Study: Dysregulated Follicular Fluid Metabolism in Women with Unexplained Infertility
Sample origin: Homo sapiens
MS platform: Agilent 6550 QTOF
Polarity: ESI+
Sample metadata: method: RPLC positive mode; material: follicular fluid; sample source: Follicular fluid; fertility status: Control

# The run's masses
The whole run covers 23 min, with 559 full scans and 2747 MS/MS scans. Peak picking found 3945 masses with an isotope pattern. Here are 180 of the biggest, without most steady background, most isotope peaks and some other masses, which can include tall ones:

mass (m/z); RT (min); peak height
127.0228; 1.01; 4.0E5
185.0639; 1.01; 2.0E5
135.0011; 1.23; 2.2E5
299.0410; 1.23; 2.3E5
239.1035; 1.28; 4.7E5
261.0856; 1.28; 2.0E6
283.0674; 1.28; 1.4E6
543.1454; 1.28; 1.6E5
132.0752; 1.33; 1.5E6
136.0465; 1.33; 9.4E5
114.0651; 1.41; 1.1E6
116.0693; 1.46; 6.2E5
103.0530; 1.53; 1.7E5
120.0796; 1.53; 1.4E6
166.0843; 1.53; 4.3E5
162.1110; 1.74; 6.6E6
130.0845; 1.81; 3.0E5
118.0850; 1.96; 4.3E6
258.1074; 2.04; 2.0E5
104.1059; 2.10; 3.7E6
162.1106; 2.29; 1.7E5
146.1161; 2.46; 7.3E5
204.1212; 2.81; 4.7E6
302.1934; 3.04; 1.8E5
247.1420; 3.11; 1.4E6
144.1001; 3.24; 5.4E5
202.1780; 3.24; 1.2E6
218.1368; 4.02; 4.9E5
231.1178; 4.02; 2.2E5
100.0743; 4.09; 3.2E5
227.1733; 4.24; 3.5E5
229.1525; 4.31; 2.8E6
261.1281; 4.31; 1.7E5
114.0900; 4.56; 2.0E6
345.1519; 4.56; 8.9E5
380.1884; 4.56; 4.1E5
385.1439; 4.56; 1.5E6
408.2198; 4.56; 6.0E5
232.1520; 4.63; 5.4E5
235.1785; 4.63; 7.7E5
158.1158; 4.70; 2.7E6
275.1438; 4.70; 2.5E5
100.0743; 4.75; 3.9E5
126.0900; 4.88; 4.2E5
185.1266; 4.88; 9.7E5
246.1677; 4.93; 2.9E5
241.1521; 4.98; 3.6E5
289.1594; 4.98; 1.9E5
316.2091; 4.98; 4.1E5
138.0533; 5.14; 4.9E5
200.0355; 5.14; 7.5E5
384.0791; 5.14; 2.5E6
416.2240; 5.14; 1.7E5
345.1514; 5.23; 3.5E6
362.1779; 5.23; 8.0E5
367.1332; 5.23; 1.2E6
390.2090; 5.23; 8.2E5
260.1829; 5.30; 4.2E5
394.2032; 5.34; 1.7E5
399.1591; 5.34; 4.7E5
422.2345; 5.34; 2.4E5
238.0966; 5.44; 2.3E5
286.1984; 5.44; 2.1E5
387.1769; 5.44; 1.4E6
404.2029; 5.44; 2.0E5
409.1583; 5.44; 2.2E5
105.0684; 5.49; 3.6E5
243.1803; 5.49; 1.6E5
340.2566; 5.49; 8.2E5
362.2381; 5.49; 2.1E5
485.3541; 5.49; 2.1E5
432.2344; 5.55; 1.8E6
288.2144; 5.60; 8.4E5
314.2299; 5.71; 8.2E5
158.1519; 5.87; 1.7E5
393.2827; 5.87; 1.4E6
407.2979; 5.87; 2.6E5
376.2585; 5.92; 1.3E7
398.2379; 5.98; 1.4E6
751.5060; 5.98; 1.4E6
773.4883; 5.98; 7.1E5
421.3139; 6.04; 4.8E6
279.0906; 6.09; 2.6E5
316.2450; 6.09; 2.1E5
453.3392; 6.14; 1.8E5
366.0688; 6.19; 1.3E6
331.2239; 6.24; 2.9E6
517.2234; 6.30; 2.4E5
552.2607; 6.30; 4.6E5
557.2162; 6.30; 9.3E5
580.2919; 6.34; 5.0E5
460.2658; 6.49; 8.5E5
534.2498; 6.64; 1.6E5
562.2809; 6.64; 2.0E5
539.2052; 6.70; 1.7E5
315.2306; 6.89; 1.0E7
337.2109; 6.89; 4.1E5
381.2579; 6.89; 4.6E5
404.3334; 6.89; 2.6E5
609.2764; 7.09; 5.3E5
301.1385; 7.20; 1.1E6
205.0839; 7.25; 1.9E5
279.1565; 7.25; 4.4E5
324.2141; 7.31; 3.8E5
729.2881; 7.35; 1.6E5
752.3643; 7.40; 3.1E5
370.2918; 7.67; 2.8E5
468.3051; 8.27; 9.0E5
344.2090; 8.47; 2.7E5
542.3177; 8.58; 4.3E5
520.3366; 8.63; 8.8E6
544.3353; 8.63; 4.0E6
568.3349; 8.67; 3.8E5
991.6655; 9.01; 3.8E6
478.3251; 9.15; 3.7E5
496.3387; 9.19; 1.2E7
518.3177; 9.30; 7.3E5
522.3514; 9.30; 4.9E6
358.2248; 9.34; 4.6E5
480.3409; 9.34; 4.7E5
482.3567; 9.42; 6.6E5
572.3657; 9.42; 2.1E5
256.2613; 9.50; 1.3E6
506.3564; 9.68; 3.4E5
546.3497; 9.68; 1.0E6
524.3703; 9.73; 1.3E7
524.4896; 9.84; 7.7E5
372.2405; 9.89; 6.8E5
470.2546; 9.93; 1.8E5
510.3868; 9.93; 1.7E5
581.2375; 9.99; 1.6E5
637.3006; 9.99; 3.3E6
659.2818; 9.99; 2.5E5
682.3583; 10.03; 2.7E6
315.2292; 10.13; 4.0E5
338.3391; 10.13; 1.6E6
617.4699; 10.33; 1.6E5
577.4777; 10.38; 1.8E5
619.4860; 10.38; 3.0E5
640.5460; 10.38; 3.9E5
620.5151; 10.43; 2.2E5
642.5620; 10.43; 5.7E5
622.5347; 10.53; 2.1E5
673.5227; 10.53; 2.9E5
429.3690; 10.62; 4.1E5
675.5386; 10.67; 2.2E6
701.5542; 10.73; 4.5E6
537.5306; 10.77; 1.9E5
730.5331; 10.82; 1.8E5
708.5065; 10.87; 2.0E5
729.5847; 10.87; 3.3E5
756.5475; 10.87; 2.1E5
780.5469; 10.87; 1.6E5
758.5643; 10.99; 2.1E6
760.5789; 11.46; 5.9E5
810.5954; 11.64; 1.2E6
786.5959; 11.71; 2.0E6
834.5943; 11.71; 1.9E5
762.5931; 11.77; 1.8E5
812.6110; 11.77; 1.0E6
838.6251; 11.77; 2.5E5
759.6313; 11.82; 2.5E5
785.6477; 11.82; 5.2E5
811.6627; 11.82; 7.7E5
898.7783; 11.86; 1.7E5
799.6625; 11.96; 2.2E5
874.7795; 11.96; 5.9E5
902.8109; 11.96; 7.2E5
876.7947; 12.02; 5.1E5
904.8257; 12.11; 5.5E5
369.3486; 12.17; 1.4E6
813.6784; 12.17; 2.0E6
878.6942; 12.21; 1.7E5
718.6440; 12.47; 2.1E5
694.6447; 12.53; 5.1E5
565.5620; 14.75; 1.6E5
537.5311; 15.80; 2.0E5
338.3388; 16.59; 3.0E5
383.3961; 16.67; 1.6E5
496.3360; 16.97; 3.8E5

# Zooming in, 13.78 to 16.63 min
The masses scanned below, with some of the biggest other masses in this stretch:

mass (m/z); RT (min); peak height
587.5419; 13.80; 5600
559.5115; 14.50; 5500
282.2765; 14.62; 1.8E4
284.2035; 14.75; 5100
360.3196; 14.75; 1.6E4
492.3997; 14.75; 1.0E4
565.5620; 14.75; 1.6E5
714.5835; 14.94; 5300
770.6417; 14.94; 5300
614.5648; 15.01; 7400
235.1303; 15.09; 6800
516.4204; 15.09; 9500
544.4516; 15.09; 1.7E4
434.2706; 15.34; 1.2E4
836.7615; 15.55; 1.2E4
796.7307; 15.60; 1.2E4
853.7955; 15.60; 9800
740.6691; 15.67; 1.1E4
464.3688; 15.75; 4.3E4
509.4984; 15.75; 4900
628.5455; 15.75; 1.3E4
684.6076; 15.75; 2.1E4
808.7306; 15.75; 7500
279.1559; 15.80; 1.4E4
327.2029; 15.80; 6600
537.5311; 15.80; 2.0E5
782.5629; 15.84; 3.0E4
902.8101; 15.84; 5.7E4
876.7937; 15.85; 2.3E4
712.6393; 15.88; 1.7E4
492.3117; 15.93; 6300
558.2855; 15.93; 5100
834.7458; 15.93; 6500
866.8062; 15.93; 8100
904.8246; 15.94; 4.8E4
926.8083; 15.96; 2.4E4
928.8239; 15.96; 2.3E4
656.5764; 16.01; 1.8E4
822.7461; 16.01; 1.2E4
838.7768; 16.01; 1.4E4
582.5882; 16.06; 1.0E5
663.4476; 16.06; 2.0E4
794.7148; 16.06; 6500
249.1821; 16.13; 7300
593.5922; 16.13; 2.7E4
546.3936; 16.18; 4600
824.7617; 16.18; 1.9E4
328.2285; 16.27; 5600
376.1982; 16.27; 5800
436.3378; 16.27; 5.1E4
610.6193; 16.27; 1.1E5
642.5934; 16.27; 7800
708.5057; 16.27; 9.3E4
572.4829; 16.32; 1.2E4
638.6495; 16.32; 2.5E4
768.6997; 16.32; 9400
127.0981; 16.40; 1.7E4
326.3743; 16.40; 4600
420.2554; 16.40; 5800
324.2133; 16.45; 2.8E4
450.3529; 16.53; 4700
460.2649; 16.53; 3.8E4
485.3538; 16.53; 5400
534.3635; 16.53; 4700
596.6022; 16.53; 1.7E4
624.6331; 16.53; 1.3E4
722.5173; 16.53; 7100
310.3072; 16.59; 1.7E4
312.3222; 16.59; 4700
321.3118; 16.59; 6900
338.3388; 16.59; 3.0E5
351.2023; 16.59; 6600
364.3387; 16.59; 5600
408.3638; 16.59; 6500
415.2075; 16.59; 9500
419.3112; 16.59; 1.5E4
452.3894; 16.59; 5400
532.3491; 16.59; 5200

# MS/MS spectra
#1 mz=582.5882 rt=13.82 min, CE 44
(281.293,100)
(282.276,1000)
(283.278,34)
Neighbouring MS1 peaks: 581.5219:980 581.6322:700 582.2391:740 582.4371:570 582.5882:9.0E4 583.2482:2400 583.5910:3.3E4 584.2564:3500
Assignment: Tentative composition C36H76N3O2+.
Candidates for C36H72N2O2 [M+NH4]+, with the chance of each: 43% N-[2-(hexadecanoylamino)ethyl]octadecanamide, CCCCCCCCCCCCCCCCCC(=O)NCCNC(=O)CCCCCCCCCCCCCCC; 57% something else
Peaks: m/z 281.293 C18H37N2+; m/z 282.276 C18H36NO+

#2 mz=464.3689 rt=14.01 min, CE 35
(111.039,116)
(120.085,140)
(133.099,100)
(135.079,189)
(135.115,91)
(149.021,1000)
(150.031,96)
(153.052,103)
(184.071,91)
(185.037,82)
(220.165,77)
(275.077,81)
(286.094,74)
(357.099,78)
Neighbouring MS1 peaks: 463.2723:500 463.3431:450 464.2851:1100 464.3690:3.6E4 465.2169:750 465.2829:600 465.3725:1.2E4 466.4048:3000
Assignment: Tentative composition C28H50NO4+.
Candidates for C28H46O4 [M+NH4]+, with the chance of each: 10% Didecyl phthalate, CCCCCCCCCCOC(=O)c1ccccc1C(=O)OCCCCCCCCCC; 90% something else
Peaks: m/z 133.099 C10H13+; m/z 135.079 C9H11O+; m/z 135.115 C10H15+; m/z 149.021 C8H5O3+; m/z 153.052 C8H9O3+

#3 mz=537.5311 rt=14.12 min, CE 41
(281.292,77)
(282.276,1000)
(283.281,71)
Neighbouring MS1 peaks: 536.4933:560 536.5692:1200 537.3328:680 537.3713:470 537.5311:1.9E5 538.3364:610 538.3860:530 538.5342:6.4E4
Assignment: [M+H]+ of C34H68N2O2; a weak lead is N-[2-(hexadecanoylamino)ethyl]hexadecanamide, CCCCCCCCCCCCCCCC(=O)NCCNC(=O)CCCCCCCCCCCCCCC or something close to it. Class: Fatty Acyls.
Peaks: m/z 281.292 C18H37N2+; m/z 282.276 C18H36NO+

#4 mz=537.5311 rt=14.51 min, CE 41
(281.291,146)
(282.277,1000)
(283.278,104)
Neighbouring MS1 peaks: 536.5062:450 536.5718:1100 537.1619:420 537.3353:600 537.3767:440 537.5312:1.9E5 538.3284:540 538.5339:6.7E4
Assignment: [M+H]+ of C34H68N2O2; a weak lead is N-[2-(hexadecanoylamino)ethyl]hexadecanamide, CCCCCCCCCCCCCCCC(=O)NCCNC(=O)CCCCCCCCCCCCCCC or something close to it. Class: Fatty Acyls.
Peaks: m/z 281.291 C18H37N2+; m/z 282.277 C18H36NO+

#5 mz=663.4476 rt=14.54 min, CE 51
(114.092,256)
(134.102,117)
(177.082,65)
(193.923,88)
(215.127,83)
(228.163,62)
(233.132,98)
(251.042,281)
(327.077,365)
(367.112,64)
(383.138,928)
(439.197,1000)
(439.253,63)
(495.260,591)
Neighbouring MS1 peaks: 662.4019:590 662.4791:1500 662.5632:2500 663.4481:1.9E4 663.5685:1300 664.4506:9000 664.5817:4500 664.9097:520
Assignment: Ion C42H64O4P+, likely [M+H]+ of C42H63O4P; structure open. Class: Organic phosphoric acids and derivatives.
Peaks: m/z 383.138 C22H24O4P+; m/z 439.197 C26H32O4P+; m/z 495.260 C30H40O4P+

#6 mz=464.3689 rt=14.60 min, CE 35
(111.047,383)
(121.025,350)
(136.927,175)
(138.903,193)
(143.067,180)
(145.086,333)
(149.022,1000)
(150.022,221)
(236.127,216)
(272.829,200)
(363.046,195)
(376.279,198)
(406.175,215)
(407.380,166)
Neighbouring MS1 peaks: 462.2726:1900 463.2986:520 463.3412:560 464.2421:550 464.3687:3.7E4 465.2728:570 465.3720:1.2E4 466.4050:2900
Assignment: Tentative composition C28H50NO4+. This scan alone may not settle the call. Some main peaks are unassigned, so the spectrum may be mixed.

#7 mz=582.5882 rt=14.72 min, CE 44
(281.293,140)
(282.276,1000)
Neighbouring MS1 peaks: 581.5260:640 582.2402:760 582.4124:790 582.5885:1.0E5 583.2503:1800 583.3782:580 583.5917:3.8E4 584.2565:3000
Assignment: Tentative composition C36H76N3O2+.
Candidates for C36H72N2O2 [M+NH4]+, with the chance of each: 43% N-[2-(hexadecanoylamino)ethyl]octadecanamide, CCCCCCCCCCCCCCCCCC(=O)NCCNC(=O)CCCCCCCCCCCCCCC; 57% something else
Peaks: m/z 281.293 C18H37N2+; m/z 282.276 C18H36NO+

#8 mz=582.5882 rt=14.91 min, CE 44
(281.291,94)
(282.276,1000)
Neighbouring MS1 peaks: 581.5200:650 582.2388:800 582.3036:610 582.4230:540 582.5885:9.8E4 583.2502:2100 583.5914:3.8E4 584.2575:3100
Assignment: Tentative composition C36H76N3O2+.
Candidates for C36H72N2O2 [M+NH4]+, with the chance of each: 43% N-[2-(hexadecanoylamino)ethyl]octadecanamide, CCCCCCCCCCCCCCCCCC(=O)NCCNC(=O)CCCCCCCCCCCCCCC; 57% something else
Peaks: m/z 281.291 C18H37N2+; m/z 282.276 C18H36NO+

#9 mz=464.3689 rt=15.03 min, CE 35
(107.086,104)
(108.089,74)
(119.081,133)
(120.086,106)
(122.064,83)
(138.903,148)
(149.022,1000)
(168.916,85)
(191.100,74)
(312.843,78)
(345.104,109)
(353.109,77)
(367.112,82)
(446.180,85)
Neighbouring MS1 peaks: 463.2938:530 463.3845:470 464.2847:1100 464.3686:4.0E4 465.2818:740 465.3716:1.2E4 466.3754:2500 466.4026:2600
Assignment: Tentative composition C28H50NO4+. Class: Benzene and substituted derivatives.
Peaks: m/z 149.022 C8H5O3+

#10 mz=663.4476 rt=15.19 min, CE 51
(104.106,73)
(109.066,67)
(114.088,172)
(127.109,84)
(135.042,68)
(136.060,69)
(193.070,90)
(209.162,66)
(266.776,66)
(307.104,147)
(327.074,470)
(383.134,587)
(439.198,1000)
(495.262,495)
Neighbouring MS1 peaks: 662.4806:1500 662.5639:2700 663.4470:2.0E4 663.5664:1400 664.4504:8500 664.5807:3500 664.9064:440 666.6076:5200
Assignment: Ion formula C42H64O4P+; adduct and structure open. Class: Organic phosphoric acids and derivatives.
Candidates for C42H63O4P [M+H]+, with the chance of each: 20% Tris(2,4-di-tert-butylphenyl)phosphate, CC(C)(C)c1ccc(OP(=O)(Oc2ccc(C(C)(C)C)cc2C(C)(C)C)Oc2ccc(C(C)(C)C)cc2C(C)(C)C)c(C(C)(C)C)c1; 80% something else
Peaks: m/z 127.109 C8H15O+; m/z 327.074 C18H16O4P+; m/z 383.134 C22H24O4P+; m/z 439.198 C26H32O4P+; m/z 495.262 C30H40O4P+

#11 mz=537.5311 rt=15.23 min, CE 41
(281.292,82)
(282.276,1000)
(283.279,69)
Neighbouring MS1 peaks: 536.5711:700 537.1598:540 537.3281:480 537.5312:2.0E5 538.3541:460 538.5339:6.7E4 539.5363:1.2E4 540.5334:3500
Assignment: [M+H]+ of C34H68N2O2; a weak lead is N-[2-(hexadecanoylamino)ethyl]hexadecanamide, CCCCCCCCCCCCCCCC(=O)NCCNC(=O)CCCCCCCCCCCCCCC or something close to it. Class: Fatty Acyls.
Peaks: m/z 281.292 C18H37N2+; m/z 282.276 C18H36NO+

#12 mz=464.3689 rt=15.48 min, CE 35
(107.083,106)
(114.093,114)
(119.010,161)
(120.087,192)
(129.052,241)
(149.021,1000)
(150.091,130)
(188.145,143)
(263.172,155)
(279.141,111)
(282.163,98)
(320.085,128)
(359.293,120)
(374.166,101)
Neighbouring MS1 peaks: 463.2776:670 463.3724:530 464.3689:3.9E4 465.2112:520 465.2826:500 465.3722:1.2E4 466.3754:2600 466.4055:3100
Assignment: Tentative composition C28H50NO4+. Class: Benzene and substituted derivatives.
Peaks: m/z 129.052 C6H9O3+; m/z 149.021 C8H5O3+; m/z 150.091 C9H12NO+

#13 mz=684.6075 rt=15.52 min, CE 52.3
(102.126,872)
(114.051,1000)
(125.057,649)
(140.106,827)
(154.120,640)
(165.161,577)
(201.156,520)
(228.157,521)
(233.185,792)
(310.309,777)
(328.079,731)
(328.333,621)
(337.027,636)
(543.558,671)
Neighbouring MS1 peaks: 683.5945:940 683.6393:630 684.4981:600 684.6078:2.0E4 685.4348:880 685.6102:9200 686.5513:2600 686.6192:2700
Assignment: Tentative composition C41H82NO6+. This scan alone may not settle the call.

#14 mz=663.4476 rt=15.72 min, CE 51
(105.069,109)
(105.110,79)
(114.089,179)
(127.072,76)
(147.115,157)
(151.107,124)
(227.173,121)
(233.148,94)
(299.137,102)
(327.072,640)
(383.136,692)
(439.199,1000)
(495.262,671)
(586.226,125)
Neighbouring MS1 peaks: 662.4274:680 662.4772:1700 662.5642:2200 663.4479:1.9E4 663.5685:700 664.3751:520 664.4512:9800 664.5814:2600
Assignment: Ion formula C42H64O4P+; adduct and structure open. Class: Organic phosphoric acids and derivatives.
Candidates for C42H63O4P [M+H]+, with the chance of each: 21% Tris(2,4-di-tert-butylphenyl)phosphate, CC(C)(C)c1ccc(OP(=O)(Oc2ccc(C(C)(C)C)cc2C(C)(C)C)Oc2ccc(C(C)(C)C)cc2C(C)(C)C)c(C(C)(C)C)c1; 79% something else
Peaks: m/z 105.069 C8H9+; m/z 147.115 C11H15+; m/z 299.137 C15H24O4P+; m/z 327.072 C18H16O4P+; m/z 383.136 C22H24O4P+; m/z 439.199 C26H32O4P+; m/z 495.262 C30H40O4P+

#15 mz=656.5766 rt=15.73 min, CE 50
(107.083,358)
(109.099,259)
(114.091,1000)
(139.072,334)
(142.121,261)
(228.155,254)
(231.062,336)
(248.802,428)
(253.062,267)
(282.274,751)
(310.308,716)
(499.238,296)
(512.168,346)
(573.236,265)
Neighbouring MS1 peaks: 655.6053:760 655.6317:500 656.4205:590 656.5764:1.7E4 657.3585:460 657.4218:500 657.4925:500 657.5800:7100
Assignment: Formula candidates: C39H78NO6+, score 0.69. If C39H78NO6+: assigned ions: 310.308 C20H40NO+, 282.274 C18H36NO+, 228.155 C12H22NO3+, 109.099 C8H13+.

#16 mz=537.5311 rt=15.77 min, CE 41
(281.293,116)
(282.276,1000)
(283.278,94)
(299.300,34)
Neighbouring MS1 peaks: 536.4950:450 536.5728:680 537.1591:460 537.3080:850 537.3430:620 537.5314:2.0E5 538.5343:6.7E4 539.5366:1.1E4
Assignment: [M+H]+ of C34H68N2O2; a weak lead is N-[2-(hexadecanoylamino)ethyl]hexadecanamide, CCCCCCCCCCCCCCCC(=O)NCCNC(=O)CCCCCCCCCCCCCCC or something close to it. Class: Fatty Acyls.
Peaks: m/z 281.293 C18H37N2+; m/z 282.276 C18H36NO+

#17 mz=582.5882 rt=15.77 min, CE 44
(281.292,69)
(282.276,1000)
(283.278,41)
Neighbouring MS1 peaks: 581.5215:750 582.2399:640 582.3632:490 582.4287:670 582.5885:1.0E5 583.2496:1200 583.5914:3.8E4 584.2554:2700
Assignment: Tentative composition C36H76N3O2+.
Candidates for C36H72N2O2 [M+NH4]+, with the chance of each: 43% N-[2-(hexadecanoylamino)ethyl]octadecanamide, CCCCCCCCCCCCCCCCCC(=O)NCCNC(=O)CCCCCCCCCCCCCCC; 57% something else
Peaks: m/z 281.292 C18H37N2+; m/z 282.276 C18H36NO+

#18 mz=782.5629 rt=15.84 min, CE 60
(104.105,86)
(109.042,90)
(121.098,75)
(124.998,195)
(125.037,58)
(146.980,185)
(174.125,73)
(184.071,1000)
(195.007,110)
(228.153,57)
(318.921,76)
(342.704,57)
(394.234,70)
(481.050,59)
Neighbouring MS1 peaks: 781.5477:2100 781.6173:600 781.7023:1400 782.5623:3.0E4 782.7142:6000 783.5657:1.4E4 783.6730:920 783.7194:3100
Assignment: A weak lead: PC 36:4, C44H80NO8P, [M+H]+.
Peaks: m/z 104.105 C5H14NO+; m/z 124.998 C2H6O4P+; m/z 174.125 C12H16N+; m/z 184.071 C5H15NO4P+; m/z 394.234 C25H32NO3+

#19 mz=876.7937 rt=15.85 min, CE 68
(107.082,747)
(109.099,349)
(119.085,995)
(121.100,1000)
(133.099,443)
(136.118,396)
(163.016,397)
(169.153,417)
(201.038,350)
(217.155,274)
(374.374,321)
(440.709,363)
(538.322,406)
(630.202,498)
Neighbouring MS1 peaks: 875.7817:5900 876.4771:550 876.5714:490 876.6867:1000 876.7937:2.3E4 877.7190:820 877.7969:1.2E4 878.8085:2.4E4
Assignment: Tentative composition C55H106NO6+.

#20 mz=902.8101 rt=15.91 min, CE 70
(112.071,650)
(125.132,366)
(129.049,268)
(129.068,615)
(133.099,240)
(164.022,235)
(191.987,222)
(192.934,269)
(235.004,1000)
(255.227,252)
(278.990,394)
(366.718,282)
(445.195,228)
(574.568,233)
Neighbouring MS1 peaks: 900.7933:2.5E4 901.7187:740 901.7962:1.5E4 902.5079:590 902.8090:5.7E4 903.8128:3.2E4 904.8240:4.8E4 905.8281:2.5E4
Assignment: Tentative composition C57H108NO6+.

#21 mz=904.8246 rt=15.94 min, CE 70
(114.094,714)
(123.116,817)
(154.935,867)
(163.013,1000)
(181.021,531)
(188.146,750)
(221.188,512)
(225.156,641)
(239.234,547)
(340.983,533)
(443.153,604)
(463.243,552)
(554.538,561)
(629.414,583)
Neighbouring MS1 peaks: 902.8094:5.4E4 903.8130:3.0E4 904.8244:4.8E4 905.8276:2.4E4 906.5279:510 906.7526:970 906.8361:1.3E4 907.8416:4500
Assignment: Tentative composition C57H110NO6+. Some main peaks are unassigned, so the spectrum may be mixed.

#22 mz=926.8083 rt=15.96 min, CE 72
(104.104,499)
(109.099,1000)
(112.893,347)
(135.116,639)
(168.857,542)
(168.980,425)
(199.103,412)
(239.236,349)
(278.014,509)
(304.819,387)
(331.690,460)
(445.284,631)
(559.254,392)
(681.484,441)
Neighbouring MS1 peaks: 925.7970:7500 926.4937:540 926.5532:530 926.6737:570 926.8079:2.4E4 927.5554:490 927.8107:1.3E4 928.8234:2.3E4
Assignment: Tentative composition C59H108NO6+. Some main peaks are unassigned, so the spectrum may be mixed.

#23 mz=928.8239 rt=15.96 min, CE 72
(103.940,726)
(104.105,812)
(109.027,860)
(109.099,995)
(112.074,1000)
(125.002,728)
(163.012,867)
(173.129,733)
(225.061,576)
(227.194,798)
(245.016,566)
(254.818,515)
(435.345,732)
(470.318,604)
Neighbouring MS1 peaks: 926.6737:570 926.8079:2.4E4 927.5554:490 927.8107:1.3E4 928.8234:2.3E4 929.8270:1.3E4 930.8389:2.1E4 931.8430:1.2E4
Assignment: Tentative composition C59H110NO6+.

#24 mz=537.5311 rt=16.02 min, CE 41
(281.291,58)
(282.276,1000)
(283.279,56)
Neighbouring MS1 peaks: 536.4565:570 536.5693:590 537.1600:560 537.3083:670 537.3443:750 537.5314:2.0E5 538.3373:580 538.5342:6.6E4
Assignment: [M+H]+ of C34H68N2O2; a weak lead is N-[2-(hexadecanoylamino)ethyl]hexadecanamide, CCCCCCCCCCCCCCCC(=O)NCCNC(=O)CCCCCCCCCCCCCCC or something close to it. Class: Fatty Acyls.
Peaks: m/z 281.291 C18H37N2+; m/z 282.276 C18H36NO+

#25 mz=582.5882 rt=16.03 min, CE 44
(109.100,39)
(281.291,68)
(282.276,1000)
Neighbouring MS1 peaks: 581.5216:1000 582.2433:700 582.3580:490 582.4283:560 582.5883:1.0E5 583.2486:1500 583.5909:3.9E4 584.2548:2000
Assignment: Tentative composition C36H76N3O2+.
Candidates for C36H72N2O2 [M+NH4]+, with the chance of each: 43% N-[2-(hexadecanoylamino)ethyl]octadecanamide, CCCCCCCCCCCCCCCCCC(=O)NCCNC(=O)CCCCCCCCCCCCCCC; 57% something else
Peaks: m/z 281.291 C18H37N2+; m/z 282.276 C18H36NO+

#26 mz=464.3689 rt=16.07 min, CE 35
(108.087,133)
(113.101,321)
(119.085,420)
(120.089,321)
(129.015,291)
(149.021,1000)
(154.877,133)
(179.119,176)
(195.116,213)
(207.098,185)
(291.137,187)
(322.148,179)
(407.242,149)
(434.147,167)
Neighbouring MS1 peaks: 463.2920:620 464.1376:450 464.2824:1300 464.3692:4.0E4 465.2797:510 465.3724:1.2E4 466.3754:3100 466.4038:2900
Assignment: Tentative composition C28H50NO4+. Some main peaks are unassigned, so the spectrum may be mixed.

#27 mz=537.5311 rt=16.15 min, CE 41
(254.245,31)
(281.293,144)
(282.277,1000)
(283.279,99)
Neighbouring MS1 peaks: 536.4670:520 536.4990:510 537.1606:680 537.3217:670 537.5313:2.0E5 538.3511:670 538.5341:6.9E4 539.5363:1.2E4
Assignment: [M+H]+ of C34H68N2O2; a weak lead is N-[2-(hexadecanoylamino)ethyl]hexadecanamide, CCCCCCCCCCCCCCCC(=O)NCCNC(=O)CCCCCCCCCCCCCCC or something close to it. Class: Fatty Acyls.
Peaks: m/z 281.293 C18H37N2+; m/z 282.277 C18H36NO+

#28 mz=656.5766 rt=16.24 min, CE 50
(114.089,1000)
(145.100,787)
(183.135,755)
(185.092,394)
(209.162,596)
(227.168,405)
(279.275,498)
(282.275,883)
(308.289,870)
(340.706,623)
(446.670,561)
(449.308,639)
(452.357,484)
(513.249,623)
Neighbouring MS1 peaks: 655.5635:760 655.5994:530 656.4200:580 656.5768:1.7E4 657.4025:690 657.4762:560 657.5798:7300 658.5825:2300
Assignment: Tentative composition C39H78NO6+. This scan alone may not settle the call. Some main peaks are unassigned, so the spectrum may be mixed.

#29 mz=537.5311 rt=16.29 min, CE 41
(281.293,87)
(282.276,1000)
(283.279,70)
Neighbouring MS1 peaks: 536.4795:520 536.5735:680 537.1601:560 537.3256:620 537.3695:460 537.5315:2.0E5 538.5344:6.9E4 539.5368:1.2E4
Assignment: [M+H]+ of C34H68N2O2; a weak lead is N-[2-(hexadecanoylamino)ethyl]hexadecanamide, CCCCCCCCCCCCCCCC(=O)NCCNC(=O)CCCCCCCCCCCCCCC or something close to it. Class: Fatty Acyls.
Peaks: m/z 281.293 C18H37N2+; m/z 282.276 C18H36NO+

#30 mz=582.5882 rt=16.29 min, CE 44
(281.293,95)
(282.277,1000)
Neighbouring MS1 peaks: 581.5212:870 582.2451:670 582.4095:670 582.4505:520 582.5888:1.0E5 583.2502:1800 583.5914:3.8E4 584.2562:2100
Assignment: Tentative composition C36H76N3O2+.
Candidates for C36H72N2O2 [M+NH4]+, with the chance of each: 43% N-[2-(hexadecanoylamino)ethyl]octadecanamide, CCCCCCCCCCCCCCCCCC(=O)NCCNC(=O)CCCCCCCCCCCCCCC; 57% something else
Peaks: m/z 281.293 C18H37N2+; m/z 282.277 C18H36NO+

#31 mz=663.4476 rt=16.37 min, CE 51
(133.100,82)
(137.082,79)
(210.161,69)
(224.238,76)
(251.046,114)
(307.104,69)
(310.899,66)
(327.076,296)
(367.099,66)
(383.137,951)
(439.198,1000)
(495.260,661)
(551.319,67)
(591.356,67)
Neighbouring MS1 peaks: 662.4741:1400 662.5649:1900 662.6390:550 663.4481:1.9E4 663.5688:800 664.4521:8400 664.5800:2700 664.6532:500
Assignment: [M+H]+ of C42H63O4P; probably Tris(2,4-di-tert-butylphenyl)phosphate, CC(C)(C)c1ccc(OP(=O)(Oc2ccc(C(C)(C)C)cc2C(C)(C)C)Oc2ccc(C(C)(C)C)cc2C(C)(C)C)c(C(C)(C)C)c1 or a near isomer. Class: Organic phosphoric acids and derivatives.
Candidates for C42H63O4P [M+H]+, with the chance of each: 41% Tris(2,4-di-tert-butylphenyl)phosphate, CC(C)(C)c1ccc(OP(=O)(Oc2ccc(C(C)(C)C)cc2C(C)(C)C)Oc2ccc(C(C)(C)C)cc2C(C)(C)C)c(C(C)(C)C)c1; 3% tris(3,5-ditert-butylphenyl) phosphate, CC(C)(C)c1cc(OP(=O)(Oc2cc(C(C)(C)C)cc(C(C)(C)C)c2)Oc2cc(C(C)(C)C)cc(C(C)(C)C)c2)cc(C(C)(C)C)c1; 56% something else
Peaks: m/z 133.100 C10H13+; m/z 383.137 C22H24O4P+; m/z 439.198 C26H32O4P+; m/z 495.260 C30H40O4P+; m/z 551.319 C34H48O4P+; m/z 591.356 C37H52O4P+ (C5H12 lost)

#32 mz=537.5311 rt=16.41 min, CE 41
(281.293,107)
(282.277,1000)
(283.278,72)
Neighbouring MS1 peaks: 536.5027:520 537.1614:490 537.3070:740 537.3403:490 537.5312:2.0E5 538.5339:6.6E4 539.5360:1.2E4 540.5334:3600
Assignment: [M+H]+ of C34H68N2O2; a weak lead is N-[2-(hexadecanoylamino)ethyl]hexadecanamide, CCCCCCCCCCCCCCCC(=O)NCCNC(=O)CCCCCCCCCCCCCCC or something close to it. Class: Fatty Acyls.
Peaks: m/z 281.293 C18H37N2+; m/z 282.277 C18H36NO+

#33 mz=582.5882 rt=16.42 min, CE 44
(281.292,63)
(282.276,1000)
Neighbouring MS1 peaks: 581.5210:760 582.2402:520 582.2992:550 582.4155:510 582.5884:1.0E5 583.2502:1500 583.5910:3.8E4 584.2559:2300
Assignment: Tentative composition C36H76N3O2+.
Candidates for C36H72N2O2 [M+NH4]+, with the chance of each: 43% N-[2-(hexadecanoylamino)ethyl]octadecanamide, CCCCCCCCCCCCCCCCCC(=O)NCCNC(=O)CCCCCCCCCCCCCCC; 57% something else
Peaks: m/z 281.292 C18H37N2+; m/z 282.276 C18H36NO+

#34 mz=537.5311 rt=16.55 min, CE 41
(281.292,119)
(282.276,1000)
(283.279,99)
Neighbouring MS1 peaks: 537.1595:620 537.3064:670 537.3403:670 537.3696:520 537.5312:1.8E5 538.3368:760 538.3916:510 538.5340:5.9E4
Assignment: [M+H]+ of C34H68N2O2; a weak lead is N-[2-(hexadecanoylamino)ethyl]hexadecanamide, CCCCCCCCCCCCCCCC(=O)NCCNC(=O)CCCCCCCCCCCCCCC or something close to it. Class: Fatty Acyls.
Peaks: m/z 281.292 C18H37N2+; m/z 282.276 C18H36NO+

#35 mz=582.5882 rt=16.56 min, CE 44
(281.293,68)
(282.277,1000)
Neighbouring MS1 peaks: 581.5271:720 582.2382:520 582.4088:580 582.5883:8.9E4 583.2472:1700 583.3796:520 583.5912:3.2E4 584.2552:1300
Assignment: Tentative composition C36H76N3O2+.
Candidates for C36H72N2O2 [M+NH4]+, with the chance of each: 43% N-[2-(hexadecanoylamino)ethyl]octadecanamide, CCCCCCCCCCCCCCCCCC(=O)NCCNC(=O)CCCCCCCCCCCCCCC; 57% something else
Peaks: m/z 281.293 C18H37N2+; m/z 282.277 C18H36NO+

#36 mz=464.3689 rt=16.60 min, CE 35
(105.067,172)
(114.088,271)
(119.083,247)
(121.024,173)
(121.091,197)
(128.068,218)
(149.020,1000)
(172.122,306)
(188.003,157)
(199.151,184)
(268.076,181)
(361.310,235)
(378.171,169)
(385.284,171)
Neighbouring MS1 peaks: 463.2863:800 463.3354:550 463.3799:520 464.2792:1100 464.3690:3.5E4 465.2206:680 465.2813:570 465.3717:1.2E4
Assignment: Tentative composition C28H50NO4+. Some main peaks are unassigned, so the spectrum may be mixed.

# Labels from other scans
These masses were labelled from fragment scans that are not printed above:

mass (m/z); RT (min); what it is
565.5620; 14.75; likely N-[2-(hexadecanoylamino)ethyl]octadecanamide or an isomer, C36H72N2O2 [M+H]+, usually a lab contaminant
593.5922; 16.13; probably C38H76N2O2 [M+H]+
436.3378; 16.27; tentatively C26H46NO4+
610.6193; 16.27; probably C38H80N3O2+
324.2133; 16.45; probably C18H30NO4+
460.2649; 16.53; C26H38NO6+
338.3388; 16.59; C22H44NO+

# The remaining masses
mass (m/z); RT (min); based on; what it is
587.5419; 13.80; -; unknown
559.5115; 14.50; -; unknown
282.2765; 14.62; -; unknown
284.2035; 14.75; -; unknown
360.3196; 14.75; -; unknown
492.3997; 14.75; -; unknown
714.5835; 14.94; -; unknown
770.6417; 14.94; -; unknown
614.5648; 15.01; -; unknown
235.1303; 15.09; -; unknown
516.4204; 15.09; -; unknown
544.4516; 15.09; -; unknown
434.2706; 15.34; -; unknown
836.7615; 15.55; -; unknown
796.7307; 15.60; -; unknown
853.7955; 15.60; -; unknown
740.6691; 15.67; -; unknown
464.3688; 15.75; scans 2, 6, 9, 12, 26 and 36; tentatively C28H50NO4+
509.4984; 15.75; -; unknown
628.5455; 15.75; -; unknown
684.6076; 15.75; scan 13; tentatively C41H82NO6+
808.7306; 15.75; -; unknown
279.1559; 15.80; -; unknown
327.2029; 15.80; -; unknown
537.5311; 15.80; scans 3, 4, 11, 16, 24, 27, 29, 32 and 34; tentatively N-[2-(hexadecanoylamino)ethyl]hexadecanamide or an isomer, C34H68N2O2 [M+H]+, usually a lab contaminant
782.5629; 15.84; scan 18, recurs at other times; tentatively PC 36:4, C44H80NO8P [M+H]+ (perhaps background, or a peak's tail)
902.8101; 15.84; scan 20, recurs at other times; tentatively C57H108NO6+ (perhaps background, or a peak's tail)
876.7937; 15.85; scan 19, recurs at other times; tentatively C55H106NO6+ (perhaps background, or a peak's tail)
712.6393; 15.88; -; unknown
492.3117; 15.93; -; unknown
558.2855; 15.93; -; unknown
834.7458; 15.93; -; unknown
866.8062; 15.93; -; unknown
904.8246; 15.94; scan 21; tentatively C57H110NO6+ (the spectrum may be mixed)
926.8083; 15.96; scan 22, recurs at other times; tentatively C59H108NO6+ (the spectrum may be mixed) (perhaps background, or a peak's tail)
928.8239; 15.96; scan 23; tentatively C59H110NO6+
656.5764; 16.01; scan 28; tentatively C39H78NO6+ (the spectrum may be mixed)
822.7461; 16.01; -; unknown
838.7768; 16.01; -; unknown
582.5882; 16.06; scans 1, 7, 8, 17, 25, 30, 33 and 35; tentatively C36H76N3O2+
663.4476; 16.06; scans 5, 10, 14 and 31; likely Tris(2,4-di-tert-butylphenyl)phosphate or an isomer, C42H63O4P [M+H]+, usually a lab contaminant
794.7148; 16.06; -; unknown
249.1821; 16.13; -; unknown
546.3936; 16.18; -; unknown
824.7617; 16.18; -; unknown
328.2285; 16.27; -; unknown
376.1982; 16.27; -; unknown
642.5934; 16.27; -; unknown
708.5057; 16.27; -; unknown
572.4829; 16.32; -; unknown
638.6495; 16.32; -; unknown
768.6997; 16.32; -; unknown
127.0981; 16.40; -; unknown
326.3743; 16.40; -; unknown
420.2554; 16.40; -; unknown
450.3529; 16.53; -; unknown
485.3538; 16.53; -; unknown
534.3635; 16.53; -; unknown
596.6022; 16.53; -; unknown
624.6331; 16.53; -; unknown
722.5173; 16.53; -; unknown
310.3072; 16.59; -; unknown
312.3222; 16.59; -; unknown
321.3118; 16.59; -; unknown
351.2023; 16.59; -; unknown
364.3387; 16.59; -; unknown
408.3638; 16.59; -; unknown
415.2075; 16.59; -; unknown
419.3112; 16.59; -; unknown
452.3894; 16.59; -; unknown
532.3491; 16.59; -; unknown